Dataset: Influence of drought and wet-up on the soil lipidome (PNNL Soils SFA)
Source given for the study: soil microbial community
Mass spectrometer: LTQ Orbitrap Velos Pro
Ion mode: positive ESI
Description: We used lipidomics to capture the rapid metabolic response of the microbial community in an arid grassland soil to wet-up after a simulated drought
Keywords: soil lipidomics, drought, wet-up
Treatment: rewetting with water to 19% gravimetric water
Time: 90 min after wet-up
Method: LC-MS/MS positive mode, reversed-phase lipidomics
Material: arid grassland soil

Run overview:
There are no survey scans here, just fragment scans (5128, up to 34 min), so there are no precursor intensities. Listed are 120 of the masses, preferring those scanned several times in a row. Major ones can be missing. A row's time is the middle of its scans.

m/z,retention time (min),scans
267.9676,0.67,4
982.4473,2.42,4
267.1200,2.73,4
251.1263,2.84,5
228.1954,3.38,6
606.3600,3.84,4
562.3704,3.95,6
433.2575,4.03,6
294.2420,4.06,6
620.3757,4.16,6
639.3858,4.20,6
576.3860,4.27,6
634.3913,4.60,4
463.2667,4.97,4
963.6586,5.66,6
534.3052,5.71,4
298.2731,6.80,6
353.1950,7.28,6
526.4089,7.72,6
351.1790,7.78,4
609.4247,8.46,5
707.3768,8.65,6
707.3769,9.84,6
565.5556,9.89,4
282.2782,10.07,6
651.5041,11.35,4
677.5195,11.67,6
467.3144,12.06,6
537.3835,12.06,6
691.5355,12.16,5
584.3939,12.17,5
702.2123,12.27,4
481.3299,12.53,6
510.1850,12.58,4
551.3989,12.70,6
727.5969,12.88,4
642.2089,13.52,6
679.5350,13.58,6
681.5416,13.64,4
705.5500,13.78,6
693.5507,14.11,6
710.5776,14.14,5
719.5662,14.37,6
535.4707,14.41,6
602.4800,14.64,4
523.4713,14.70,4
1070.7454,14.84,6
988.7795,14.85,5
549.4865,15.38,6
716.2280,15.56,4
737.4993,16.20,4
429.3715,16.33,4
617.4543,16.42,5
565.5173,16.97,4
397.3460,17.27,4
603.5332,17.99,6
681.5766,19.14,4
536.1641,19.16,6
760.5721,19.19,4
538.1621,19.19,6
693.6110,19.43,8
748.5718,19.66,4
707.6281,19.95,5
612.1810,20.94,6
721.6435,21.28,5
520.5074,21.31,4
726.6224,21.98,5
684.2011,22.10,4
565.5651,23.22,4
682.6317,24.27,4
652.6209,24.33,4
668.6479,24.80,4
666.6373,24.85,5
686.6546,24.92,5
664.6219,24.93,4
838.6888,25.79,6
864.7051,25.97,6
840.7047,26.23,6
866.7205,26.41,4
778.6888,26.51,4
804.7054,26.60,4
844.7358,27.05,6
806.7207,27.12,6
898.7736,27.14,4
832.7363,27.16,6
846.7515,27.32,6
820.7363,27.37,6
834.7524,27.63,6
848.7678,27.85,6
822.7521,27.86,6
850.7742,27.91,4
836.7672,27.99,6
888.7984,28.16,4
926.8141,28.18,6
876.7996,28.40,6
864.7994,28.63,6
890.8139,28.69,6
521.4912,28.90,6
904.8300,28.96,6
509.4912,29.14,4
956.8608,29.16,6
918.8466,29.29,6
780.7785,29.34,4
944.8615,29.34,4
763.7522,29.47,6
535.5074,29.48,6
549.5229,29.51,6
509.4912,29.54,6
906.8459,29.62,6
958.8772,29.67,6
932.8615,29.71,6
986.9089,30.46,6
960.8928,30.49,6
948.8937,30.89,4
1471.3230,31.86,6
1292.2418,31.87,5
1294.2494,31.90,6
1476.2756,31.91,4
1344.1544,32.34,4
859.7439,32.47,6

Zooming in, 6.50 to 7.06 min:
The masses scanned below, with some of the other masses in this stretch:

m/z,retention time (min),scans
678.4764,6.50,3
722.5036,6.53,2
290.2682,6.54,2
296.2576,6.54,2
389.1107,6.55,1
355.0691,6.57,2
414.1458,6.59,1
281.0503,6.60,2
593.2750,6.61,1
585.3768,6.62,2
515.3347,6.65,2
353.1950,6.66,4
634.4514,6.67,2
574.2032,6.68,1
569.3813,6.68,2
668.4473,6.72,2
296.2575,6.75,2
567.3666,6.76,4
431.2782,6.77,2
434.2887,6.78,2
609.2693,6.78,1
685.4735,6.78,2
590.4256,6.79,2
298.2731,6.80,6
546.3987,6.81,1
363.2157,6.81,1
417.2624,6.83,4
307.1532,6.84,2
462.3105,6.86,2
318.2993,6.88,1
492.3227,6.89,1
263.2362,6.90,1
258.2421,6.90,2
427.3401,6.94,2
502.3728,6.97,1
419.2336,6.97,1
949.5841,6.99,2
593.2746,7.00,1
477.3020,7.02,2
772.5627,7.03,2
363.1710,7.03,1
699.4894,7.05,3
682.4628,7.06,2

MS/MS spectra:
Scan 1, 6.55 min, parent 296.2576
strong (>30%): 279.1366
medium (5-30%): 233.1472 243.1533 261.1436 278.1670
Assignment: Tentative composition C18H34NO2+. Some main peaks are unassigned, so the spectrum may be mixed.

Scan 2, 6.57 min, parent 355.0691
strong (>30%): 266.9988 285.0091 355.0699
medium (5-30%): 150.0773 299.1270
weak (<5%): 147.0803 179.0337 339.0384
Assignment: Reads as siloxane background ion.

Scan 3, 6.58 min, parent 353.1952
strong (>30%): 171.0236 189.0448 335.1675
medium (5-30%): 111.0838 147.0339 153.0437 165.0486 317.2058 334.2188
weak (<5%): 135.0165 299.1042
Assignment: The ion is C19H29O6+. This scan alone may not settle the call. Some main peaks are unassigned, so the spectrum may be mixed.

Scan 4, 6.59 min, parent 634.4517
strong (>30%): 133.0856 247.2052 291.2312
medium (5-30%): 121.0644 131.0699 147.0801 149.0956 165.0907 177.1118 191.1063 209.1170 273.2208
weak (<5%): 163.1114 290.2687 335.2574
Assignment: [M+NH4]+ of C33H60O10; best candidate, uncertain: Nonoxynol-9, CCCCCCCCCc1ccc(OCCOCCOCCOCCOCCOCCOCCOCCOCCO)cc1. Class: Phenol ethers.
Possible structures for C33H60O10 [M+NH4]+ (probability):
  Nonoxynol-9, CCCCCCCCCc1ccc(OCCOCCOCCOCCOCCOCCOCCOCCOCCO)cc1 52%
  CCC(C)CCC(CC)c1ccc(OCCOCCOCCOCCOCCOCCOCCOCCOCCO)cc1 7%
  CCC(C)CC(C)(CC)c1ccc(OCCOCCOCCOCCOCCOCCOCCOCCOCCO)cc1 6%
  CCCCCCC(C)(C)c1ccc(OCCOCCOCCOCCOCCOCCOCCOCCOCCO)cc1 5%
  something else 30%
Peaks:
  121.0644 C8H9O+
  131.0699 C6H11O3+
  133.0856 C6H13O3+
  147.0801 C10H11O+
  149.0956 C10H13O+
  163.1114 C11H15O+
  165.0907 C10H13O2+
  177.1118 C8H17O4+
  191.1063 C12H15O2+
  209.1170 C12H17O3+
  247.2052 C17H27O+
  273.2208 C19H29O+
  290.2687 C16H36NO3+
  291.2312 C19H31O2+
  335.2574 C21H35O3+

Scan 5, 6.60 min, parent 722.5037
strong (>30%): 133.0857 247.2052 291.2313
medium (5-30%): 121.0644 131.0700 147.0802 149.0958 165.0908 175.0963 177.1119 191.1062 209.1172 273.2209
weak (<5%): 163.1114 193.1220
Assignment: [M+NH4]+ of C37H68O12; a weak lead is CCCCCCCCCc1ccc(OCCOCCOCCOCCOCCOCCOCCOCCOCCOCCOCCO)cc1 or something close to it. Class: Phenol ethers.
Possible structures for C37H68O12 [M+NH4]+ (probability):
  CCCCCCCCCc1ccc(OCCOCCOCCOCCOCCOCCOCCOCCOCCOCCOCCO)cc1 39%
  CCCCCCC(C)(C)c1ccc(OCCOCCOCCOCCOCCOCCOCCOCCOCCOCCOCCO)cc1 5%
  CCC(C)CCC(CC)c1ccc(OCCOCCOCCOCCOCCOCCOCCOCCOCCOCCOCCO)cc1 5%
  CCCCCC(C)(CC)c1ccc(OCCOCCOCCOCCOCCOCCOCCOCCOCCOCCOCCO)cc1 4%
  something else 47%
Peaks:
  121.0644 C8H9O+
  131.0700 C6H11O3+
  133.0857 C6H13O3+
  147.0802 C10H11O+
  149.0958 C10H13O+
  163.1114 C11H15O+
  165.0908 C10H13O2+
  175.0963 C8H15O4+
  177.1119 C8H17O4+
  191.1062 C12H15O2+
  193.1220 C12H17O2+
  209.1172 C12H17O3+
  247.2052 C17H27O+
  273.2209 C19H29O+
  291.2313 C19H31O2+

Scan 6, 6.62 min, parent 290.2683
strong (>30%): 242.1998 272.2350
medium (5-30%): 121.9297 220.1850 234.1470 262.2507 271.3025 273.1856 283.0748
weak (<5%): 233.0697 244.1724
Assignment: Tentative composition C16H36NO3+. Some main peaks are unassigned, so the spectrum may be mixed.

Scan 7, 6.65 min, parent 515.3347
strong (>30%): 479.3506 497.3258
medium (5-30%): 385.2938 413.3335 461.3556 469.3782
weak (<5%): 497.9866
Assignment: Ion C31H47O6+, likely [M+H]+ of C31H46O6; structure open. This scan alone may not settle the call.
Peaks:
  385.2938 C22H41O5+
  497.3258 C31H45O5+ loss of H2O

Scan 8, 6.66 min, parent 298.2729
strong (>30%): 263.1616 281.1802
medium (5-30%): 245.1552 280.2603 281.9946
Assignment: Tentative composition C18H36NO2+. Some main peaks are unassigned, so the spectrum may be mixed.

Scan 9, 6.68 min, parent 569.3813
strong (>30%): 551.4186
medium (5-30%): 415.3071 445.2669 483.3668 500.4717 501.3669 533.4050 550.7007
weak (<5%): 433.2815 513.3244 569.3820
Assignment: The ion is C35H53O6+. This scan alone may not settle the call. Some main peaks are unassigned, so the spectrum may be mixed.

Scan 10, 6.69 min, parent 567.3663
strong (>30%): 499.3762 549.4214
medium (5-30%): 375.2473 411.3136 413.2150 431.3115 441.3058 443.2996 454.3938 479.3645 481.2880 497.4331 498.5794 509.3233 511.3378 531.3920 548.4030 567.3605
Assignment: The ion is C35H51O6+. This scan alone may not settle the call. Some main peaks are unassigned, so the spectrum may be mixed.

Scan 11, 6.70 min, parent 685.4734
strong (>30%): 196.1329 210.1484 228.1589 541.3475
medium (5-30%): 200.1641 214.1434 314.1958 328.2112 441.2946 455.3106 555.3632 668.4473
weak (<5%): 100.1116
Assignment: Ion C35H65N4O9+, likely [M+NH4]+ of C35H61N3O9; structure open. Class: Peptidomimetics.
Possible structures for C35H61N3O9 [M+NH4]+ (probability):
  Enniatin A1, CCC(C)C1C(=O)OC(C(C)C)C(=O)N(C)C(C(C)CC)C(=O)OC(C(C)C)C(=O)N(C)C(C(C)C)C(=O)OC(C(C)C)C(=O)N1C 10%
  CCC(C)C1C(=O)OC(C(C)C)C(=O)N(C)C(CC(C)C)C(=O)OC(C(C)C)C(=O)N(C)C(C(C)C)C(=O)OC(C(C)C)C(=O)N1C 3%
  something else 87%
Peaks:
  100.1116 C6H14N+
  196.1329 C11H18NO2+
  200.1641 C11H22NO2+
  210.1484 C12H20NO2+
  214.1434 C11H20NO3+
  228.1589 C12H22NO3+
  314.1958 C16H28NO5+
  328.2112 C17H30NO5+
  441.2946 C23H41N2O6+
  455.3106 C24H43N2O6+
  541.3475 C28H49N2O8+
  555.3632 C29H51N2O8+
  668.4473 C35H62N3O9+ loss of NH3

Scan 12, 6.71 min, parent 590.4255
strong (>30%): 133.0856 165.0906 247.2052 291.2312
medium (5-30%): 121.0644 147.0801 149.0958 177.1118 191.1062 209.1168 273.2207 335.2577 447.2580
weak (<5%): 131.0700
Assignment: [M+NH4]+ of C31H56O9; a weak lead is CCCCCCCCCc1ccc(OCCOCCOCCOCCOCCOCCOCCOCCO)cc1 or something close to it.
Possible structures for C31H56O9 [M+NH4]+ (probability):
  CCCCCCCCCc1ccc(OCCOCCOCCOCCOCCOCCOCCOCCO)cc1 32%
  CCCCCCC(C)(C)c1ccc(OCCOCCOCCOCCOCCOCCOCCOCCO)cc1 6%
  CCC(C)CCC(CC)c1ccc(OCCOCCOCCOCCOCCOCCOCCOCCO)cc1 4%
  CCCCC(CCCC)c1ccc(OCCOCCOCCOCCOCCOCCOCCOCCO)cc1 4%
  CCCCCC(C)(CC)c1ccc(OCCOCCOCCOCCOCCOCCOCCOCCO)cc1 3%
  something else 51%
Peaks:
  121.0644 C8H9O+
  131.0700 C6H11O3+
  147.0801 C10H11O+
  149.0958 C10H13O+
  165.0906 C10H13O2+
  191.1062 C12H15O2+
  209.1168 C12H17O3+
  247.2052 C17H27O+
  273.2207 C19H29O+
  291.2312 C19H31O2+
  447.2580 C22H39O9+

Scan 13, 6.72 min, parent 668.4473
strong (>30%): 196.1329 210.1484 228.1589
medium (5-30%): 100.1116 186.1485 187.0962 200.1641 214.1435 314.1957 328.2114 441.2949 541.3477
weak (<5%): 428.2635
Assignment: Appears at about the same time as scan 11, and together they fit one molecule, C35H61N3O9, as [M+NH4]+ there and [M+H]+ here. [M+H]+ of C35H61N3O9; a weak lead is CCC(C)C1C(=O)OC(C(C)C)C(=O)N(C)C(CC(C)C)C(=O)OC(C(C)C)C(=O)N(C)C(C(C)C)C(=O)OC(C(C)C)C(=O)N1C or something close to it. Class: Peptidomimetics.
Peaks:
  100.1116 C6H14N+
  186.1485 C10H20NO2+
  187.0962 C9H15O4+
  196.1329 C11H18NO2+
  200.1641 C11H22NO2+
  210.1484 C12H20NO2+
  214.1435 C11H20NO3+
  228.1589 C12H22NO3+
  314.1957 C16H28NO5+
  328.2114 C17H30NO5+
  428.2635 C22H38NO7+
  441.2949 C23H41N2O6+
  541.3477 C28H49N2O8+

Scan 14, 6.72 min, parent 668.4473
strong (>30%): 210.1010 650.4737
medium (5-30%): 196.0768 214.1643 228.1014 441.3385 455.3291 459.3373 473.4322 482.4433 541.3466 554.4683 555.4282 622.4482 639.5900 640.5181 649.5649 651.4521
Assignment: Elutes with scan 11, and together they fit one molecule, C35H61N3O9, as [M+NH4]+ there and [M+H]+ here. [M+H]+ of C35H61N3O9; a weak lead is CCC(C)C1C(=O)OC(C(C)C)C(=O)N(C)C(CC(C)C)C(=O)OC(C(C)C)C(=O)N(C)C(C(C)C)C(=O)OC(C(C)C)C(=O)N1C or something close to it. Class: Peptidomimetics. This scan alone may not settle the call.
Peaks:
  210.1010 C13H12N3+
  228.1014 C14H14NO2+
  441.3385 C32H43N+•
  455.3291 C21H47N2O8+
  541.3466 C28H49N2O8+

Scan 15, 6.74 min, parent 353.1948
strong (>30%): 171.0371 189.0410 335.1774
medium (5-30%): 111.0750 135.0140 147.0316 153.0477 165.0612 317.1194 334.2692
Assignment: The ion is C19H29O6+. This scan alone may not settle the call. Some main peaks are unassigned, so the spectrum may be mixed.

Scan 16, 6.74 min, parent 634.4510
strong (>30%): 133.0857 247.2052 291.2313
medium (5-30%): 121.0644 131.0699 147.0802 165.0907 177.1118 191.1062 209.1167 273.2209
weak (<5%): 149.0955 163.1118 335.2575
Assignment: [M+NH4]+ of C33H60O10; best candidate, uncertain: Nonoxynol-9, CCCCCCCCCc1ccc(OCCOCCOCCOCCOCCOCCOCCOCCOCCO)cc1. Class: Phenol ethers.
Possible structures for C33H60O10 [M+NH4]+ (probability):
  Nonoxynol-9, CCCCCCCCCc1ccc(OCCOCCOCCOCCOCCOCCOCCOCCOCCO)cc1 52%
  CCC(C)CCC(CC)c1ccc(OCCOCCOCCOCCOCCOCCOCCOCCOCCO)cc1 7%
  CCC(C)CC(C)(CC)c1ccc(OCCOCCOCCOCCOCCOCCOCCOCCOCCO)cc1 6%
  CCCCCCC(C)(C)c1ccc(OCCOCCOCCOCCOCCOCCOCCOCCOCCO)cc1 5%
  something else 30%
Peaks:
  121.0644 C8H9O+
  131.0699 C6H11O3+
  133.0857 C6H13O3+
  147.0802 C10H11O+
  149.0955 C10H13O+
  163.1118 C11H15O+
  165.0907 C10H13O2+
  177.1118 C8H17O4+
  191.1062 C12H15O2+
  209.1167 C12H17O3+
  247.2052 C17H27O+
  273.2209 C19H29O+
  291.2313 C19H31O2+
  335.2575 C21H35O3+

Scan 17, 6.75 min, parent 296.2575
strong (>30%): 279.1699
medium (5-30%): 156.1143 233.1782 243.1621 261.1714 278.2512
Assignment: The ion is C18H34NO2+. This scan alone may not settle the call. Some main peaks are unassigned, so the spectrum may be mixed.

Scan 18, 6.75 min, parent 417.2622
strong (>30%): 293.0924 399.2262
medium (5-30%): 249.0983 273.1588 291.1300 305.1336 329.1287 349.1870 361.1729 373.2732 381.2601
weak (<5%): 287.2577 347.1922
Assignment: The ion is C25H37O5+. This scan alone may not settle the call. Some main peaks are unassigned, so the spectrum may be mixed.

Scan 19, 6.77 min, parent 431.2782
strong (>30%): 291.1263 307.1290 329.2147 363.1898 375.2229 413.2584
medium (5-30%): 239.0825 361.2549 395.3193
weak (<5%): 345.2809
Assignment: The ion is C26H39O5+. This scan alone may not settle the call. Some main peaks are unassigned, so the spectrum may be mixed.

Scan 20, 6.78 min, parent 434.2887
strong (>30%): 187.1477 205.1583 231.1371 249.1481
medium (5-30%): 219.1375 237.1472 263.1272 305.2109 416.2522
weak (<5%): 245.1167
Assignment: Tentative composition C25H40NO5+.
Peaks:
  187.1477 C14H19+
  205.1583 C14H21O+
  219.1375 C14H19O2+
  231.1371 C15H19O2+
  237.1472 C14H21O3+
  245.1167 C15H17O3+
  249.1481 C15H21O3+
  263.1272 C15H19O4+
  305.2109 C19H29O3+

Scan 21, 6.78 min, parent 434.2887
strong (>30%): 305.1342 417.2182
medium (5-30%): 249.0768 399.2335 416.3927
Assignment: Tentative composition C25H40NO5+. This scan alone may not settle the call. Some main peaks are unassigned, so the spectrum may be mixed.

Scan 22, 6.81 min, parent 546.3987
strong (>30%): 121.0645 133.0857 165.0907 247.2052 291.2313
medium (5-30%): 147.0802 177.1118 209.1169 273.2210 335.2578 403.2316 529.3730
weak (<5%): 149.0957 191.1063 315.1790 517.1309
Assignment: [M+NH4]+ of C29H52O8; a weak lead is CCCCCCCCCc1ccc(OCCOCCOCCOCCOCCOCCOCCO)cc1 or something close to it.
Possible structures for C29H52O8 [M+NH4]+ (probability):
  CCCCCCCCCc1ccc(OCCOCCOCCOCCOCCOCCOCCO)cc1 21%
  CCCCCCC(C)(C)c1ccc(OCCOCCOCCOCCOCCOCCOCCO)cc1 17%
  something else 62%
Peaks:
  121.0645 C8H9O+
  147.0802 C10H11O+
  149.0957 C10H13O+
  165.0907 C10H13O2+
  191.1063 C12H15O2+
  209.1169 C12H17O3+
  247.2052 C17H27O+
  273.2210 C19H29O+
  291.2313 C19H31O2+
  315.1790 C16H27O6+
  403.2316 C20H35O8+
  529.3730 C29H53O8+ loss of NH3

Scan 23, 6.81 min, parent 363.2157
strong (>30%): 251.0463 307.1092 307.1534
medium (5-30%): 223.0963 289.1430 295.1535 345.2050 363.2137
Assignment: Ion C21H31O5+, likely [M+H]+ of C21H30O5; structure open.

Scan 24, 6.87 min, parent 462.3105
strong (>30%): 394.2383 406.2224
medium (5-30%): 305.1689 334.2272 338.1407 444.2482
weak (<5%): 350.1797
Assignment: The ion is C29H40N3O2+. This scan alone may not settle the call. Some main peaks are unassigned, so the spectrum may be mixed.

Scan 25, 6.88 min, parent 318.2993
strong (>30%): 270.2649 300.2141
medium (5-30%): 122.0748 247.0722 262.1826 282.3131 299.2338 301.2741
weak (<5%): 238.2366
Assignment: Tentative composition C18H40NO3+. Some main peaks are unassigned, so the spectrum may be mixed.

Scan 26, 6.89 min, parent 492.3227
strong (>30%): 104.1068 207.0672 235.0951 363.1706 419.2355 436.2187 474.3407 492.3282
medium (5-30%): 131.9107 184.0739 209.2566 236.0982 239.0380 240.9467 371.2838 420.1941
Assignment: Tentative composition C28H47NO4P+. This ion alone may not settle the call.

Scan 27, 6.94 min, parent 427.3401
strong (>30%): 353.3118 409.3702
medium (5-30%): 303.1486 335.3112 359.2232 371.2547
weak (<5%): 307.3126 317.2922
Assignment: Tentative composition C25H47O5+. This scan alone may not settle the call. Some main peaks are unassigned, so the spectrum may be mixed.

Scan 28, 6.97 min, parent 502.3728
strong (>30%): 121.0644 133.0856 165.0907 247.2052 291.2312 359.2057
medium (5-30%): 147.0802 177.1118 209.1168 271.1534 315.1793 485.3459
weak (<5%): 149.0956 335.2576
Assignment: [M+NH4]+ of C27H48O7; a weak lead is CCCCCCCCCc1ccc(OCCOCCOCCOCCOCCOCCO)cc1 or something close to it. Class: Benzene and substituted derivatives.
Possible structures for C27H48O7 [M+NH4]+ (probability):
  CCCCCCCCCc1ccc(OCCOCCOCCOCCOCCOCCO)cc1 37%
  CCCCCCC(C)(C)c1ccc(OCCOCCOCCOCCOCCOCCO)cc1 29%
  CCC(C)CCC(CC)c1ccc(OCCOCCOCCOCCOCCOCCO)cc1 4%
  something else 30%
Peaks:
  121.0644 C8H9O+
  147.0802 C10H11O+
  149.0956 C10H13O+
  165.0907 C10H13O2+
  209.1168 C12H17O3+
  247.2052 C17H27O+
  271.1534 C14H23O5+
  315.1793 C16H27O6+
  359.2057 C18H31O7+
  485.3459 C27H49O7+ loss of NH3

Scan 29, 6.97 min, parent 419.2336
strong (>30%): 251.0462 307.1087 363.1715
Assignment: [M+H]+ of C24H35O4P; a weak lead is CC(C)(C)c1ccc(OP(=O)(O)Oc2ccccc2C(C)(C)C)c(C(C)(C)C)c1 or something close to it. Class: Organic phosphoric acids and derivatives.
Possible structures for C24H35O4P [M+H]+ (probability):
  CC(C)(C)c1ccc(OP(=O)(O)Oc2ccccc2C(C)(C)C)c(C(C)(C)C)c1 22%
  CC(C)(C)c1ccc(OP(=O)(O)Oc2ccc(C(C)(C)C)cc2C(C)(C)C)cc1 (in silico) 5%
  something else 73%
Peaks:
  251.0462 C12H12O4P+
  307.1087 C16H20O4P+
  363.1715 C20H28O4P+ loss of C4H8

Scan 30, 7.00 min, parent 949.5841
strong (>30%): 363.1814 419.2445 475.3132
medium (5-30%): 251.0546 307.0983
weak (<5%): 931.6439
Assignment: Tentative composition C56H87O8P2+. This scan alone may not settle the call.
Possible structures for C28H43O4P [2M+H]+ (probability):
  bis(2,4-ditert-butylphenyl) hydrogen phosphate, CC(C)(C)c1ccc(OP(=O)(O)Oc2ccc(C(C)(C)C)cc2C(C)(C)C)c(C(C)(C)C)c1 29%
  bis(2,6-ditert-butylphenyl) hydrogen phosphate, CC(C)(C)c1cccc(C(C)(C)C)c1OP(=O)(O)Oc1c(C(C)(C)C)cccc1C(C)(C)C 3%
  something else 68%
Peaks:
  419.2445 C21H41O4P2+

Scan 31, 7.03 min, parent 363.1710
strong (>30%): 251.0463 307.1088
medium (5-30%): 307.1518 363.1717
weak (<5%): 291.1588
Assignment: Tentative composition C20H28O4P+. Class: Organic phosphoric acids and derivatives.
Possible structures for C20H27O4P [M+H]+ (probability):
  bis(4-tert-butylphenyl) hydrogen phosphate, CC(C)(C)c1ccc(OP(=O)(O)Oc2ccc(C(C)(C)C)cc2)cc1 17%
  dibutyl (4-phenylphenyl) phosphate, CCCCOP(=O)(OCCCC)Oc1ccc(-c2ccccc2)cc1 6%
  bis(2-tert-butylphenyl) hydrogen phosphate, CC(C)(C)c1ccccc1OP(=O)(O)Oc1ccccc1C(C)(C)C 3%
  something else 74%
Peaks:
  251.0463 C12H12O4P+
  307.1088 C16H20O4P+ loss of C4H8
  363.1717 precursor

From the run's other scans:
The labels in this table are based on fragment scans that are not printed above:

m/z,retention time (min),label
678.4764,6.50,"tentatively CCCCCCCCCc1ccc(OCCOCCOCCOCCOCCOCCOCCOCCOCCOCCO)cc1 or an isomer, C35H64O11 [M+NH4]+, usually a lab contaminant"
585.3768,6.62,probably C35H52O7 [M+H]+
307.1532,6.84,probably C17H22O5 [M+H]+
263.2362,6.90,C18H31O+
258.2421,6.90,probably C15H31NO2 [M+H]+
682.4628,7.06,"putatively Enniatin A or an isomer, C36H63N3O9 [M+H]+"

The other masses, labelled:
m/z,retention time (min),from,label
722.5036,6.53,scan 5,"tentatively CCCCCCCCCc1ccc(OCCOCCOCCOCCOCCOCCOCCOCCOCCOCCOCCO)cc1 or an isomer, C37H68O12 [M+NH4]+, usually a lab contaminant"
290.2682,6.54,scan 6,tentatively C16H36NO3+ (the spectrum may be mixed)
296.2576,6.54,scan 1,tentatively C18H34NO2+ (the spectrum may be mixed)
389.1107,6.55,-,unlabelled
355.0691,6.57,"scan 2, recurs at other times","probably a siloxane background ion (perhaps background, or a peak's tail)"
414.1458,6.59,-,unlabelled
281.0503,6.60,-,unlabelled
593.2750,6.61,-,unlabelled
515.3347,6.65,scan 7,probably C31H46O6 [M+H]+
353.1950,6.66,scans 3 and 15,probably C19H29O6+ (the spectrum may be mixed)
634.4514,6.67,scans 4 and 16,"tentatively Nonoxynol-9, C33H60O10 [M+NH4]+, usually a lab contaminant"
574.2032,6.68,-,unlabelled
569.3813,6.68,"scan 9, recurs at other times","probably C35H53O6+ (the spectrum may be mixed) (perhaps background, or a peak's tail)"
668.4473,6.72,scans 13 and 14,"tentatively CCC(C)C1C(=O)OC(C(C)C)C(=O)N(C)C(CC(C)C)C(=O)OC(C(C)C)C(=O)N(C)C(C(C)C)C(=O)OC(C(C)C)C(=O)N1C or an isomer, C35H61N3O9 [M+H]+"
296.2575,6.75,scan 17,probably C18H34NO2+ (the spectrum may be mixed)
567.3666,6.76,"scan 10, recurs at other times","probably C35H51O6+ (the spectrum may be mixed) (perhaps background, or a peak's tail)"
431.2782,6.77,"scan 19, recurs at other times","probably C26H39O5+ (the spectrum may be mixed) (perhaps background, or a peak's tail)"
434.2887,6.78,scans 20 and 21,tentatively C25H40NO5+
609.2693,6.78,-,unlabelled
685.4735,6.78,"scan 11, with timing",probably [M+NH4]+ of the molecule that gives 668.4473 (C35H61N3O9)
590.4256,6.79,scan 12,"tentatively CCCCCCCCCc1ccc(OCCOCCOCCOCCOCCOCCOCCOCCO)cc1 or an isomer, C31H56O9 [M+NH4]+, usually a lab contaminant"
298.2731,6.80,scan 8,tentatively C18H36NO2+ (the spectrum may be mixed)
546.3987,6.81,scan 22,"tentatively CCCCCCCCCc1ccc(OCCOCCOCCOCCOCCOCCOCCO)cc1 or an isomer, C29H52O8 [M+NH4]+, usually a lab contaminant"
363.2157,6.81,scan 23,probably C21H30O5 [M+H]+
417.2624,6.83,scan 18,probably C25H37O5+ (the spectrum may be mixed)
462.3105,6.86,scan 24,probably C29H40N3O2+ (the spectrum may be mixed)
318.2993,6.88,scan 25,tentatively C18H40NO3+ (the spectrum may be mixed)
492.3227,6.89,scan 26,tentatively C28H47NO4P+
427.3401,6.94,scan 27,tentatively C25H47O5+ (the spectrum may be mixed)
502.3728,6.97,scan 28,"tentatively CCCCCCCCCc1ccc(OCCOCCOCCOCCOCCOCCO)cc1 or an isomer, C27H48O7 [M+NH4]+, usually a lab contaminant"
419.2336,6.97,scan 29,"tentatively CC(C)(C)c1ccc(OP(=O)(O)Oc2ccccc2C(C)(C)C)c(C(C)(C)C)c1 or an isomer, C24H35O4P [M+H]+, usually a lab contaminant"
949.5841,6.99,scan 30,tentatively C56H87O8P2+
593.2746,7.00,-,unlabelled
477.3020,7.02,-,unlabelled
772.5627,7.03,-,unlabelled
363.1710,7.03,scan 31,tentatively C20H28O4P+
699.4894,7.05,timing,probably [M+NH4]+ of the molecule that gives 682.4628 (putatively Enniatin A or an isomer)

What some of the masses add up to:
- At 6.72 min, 2 masses probably come from one molecule, tentatively CCC(C)C1C(=O)OC(C(C)C)C(=O)N(C)C(CC(C)C)C(=O)OC(C(C)C)C(=O)N(C)C(C(C)C)C(=O)OC(C(C)C)C(=O)N1C or an isomer (C35H61N3O9): 668.4473 [M+H]+ and 685.4735 [M+NH4]+.
- At 7.06 min, 2 masses probably come from one molecule, putatively Enniatin A or an isomer (C36H63N3O9): 682.4628 [M+H]+ and 699.4894 [M+NH4]+.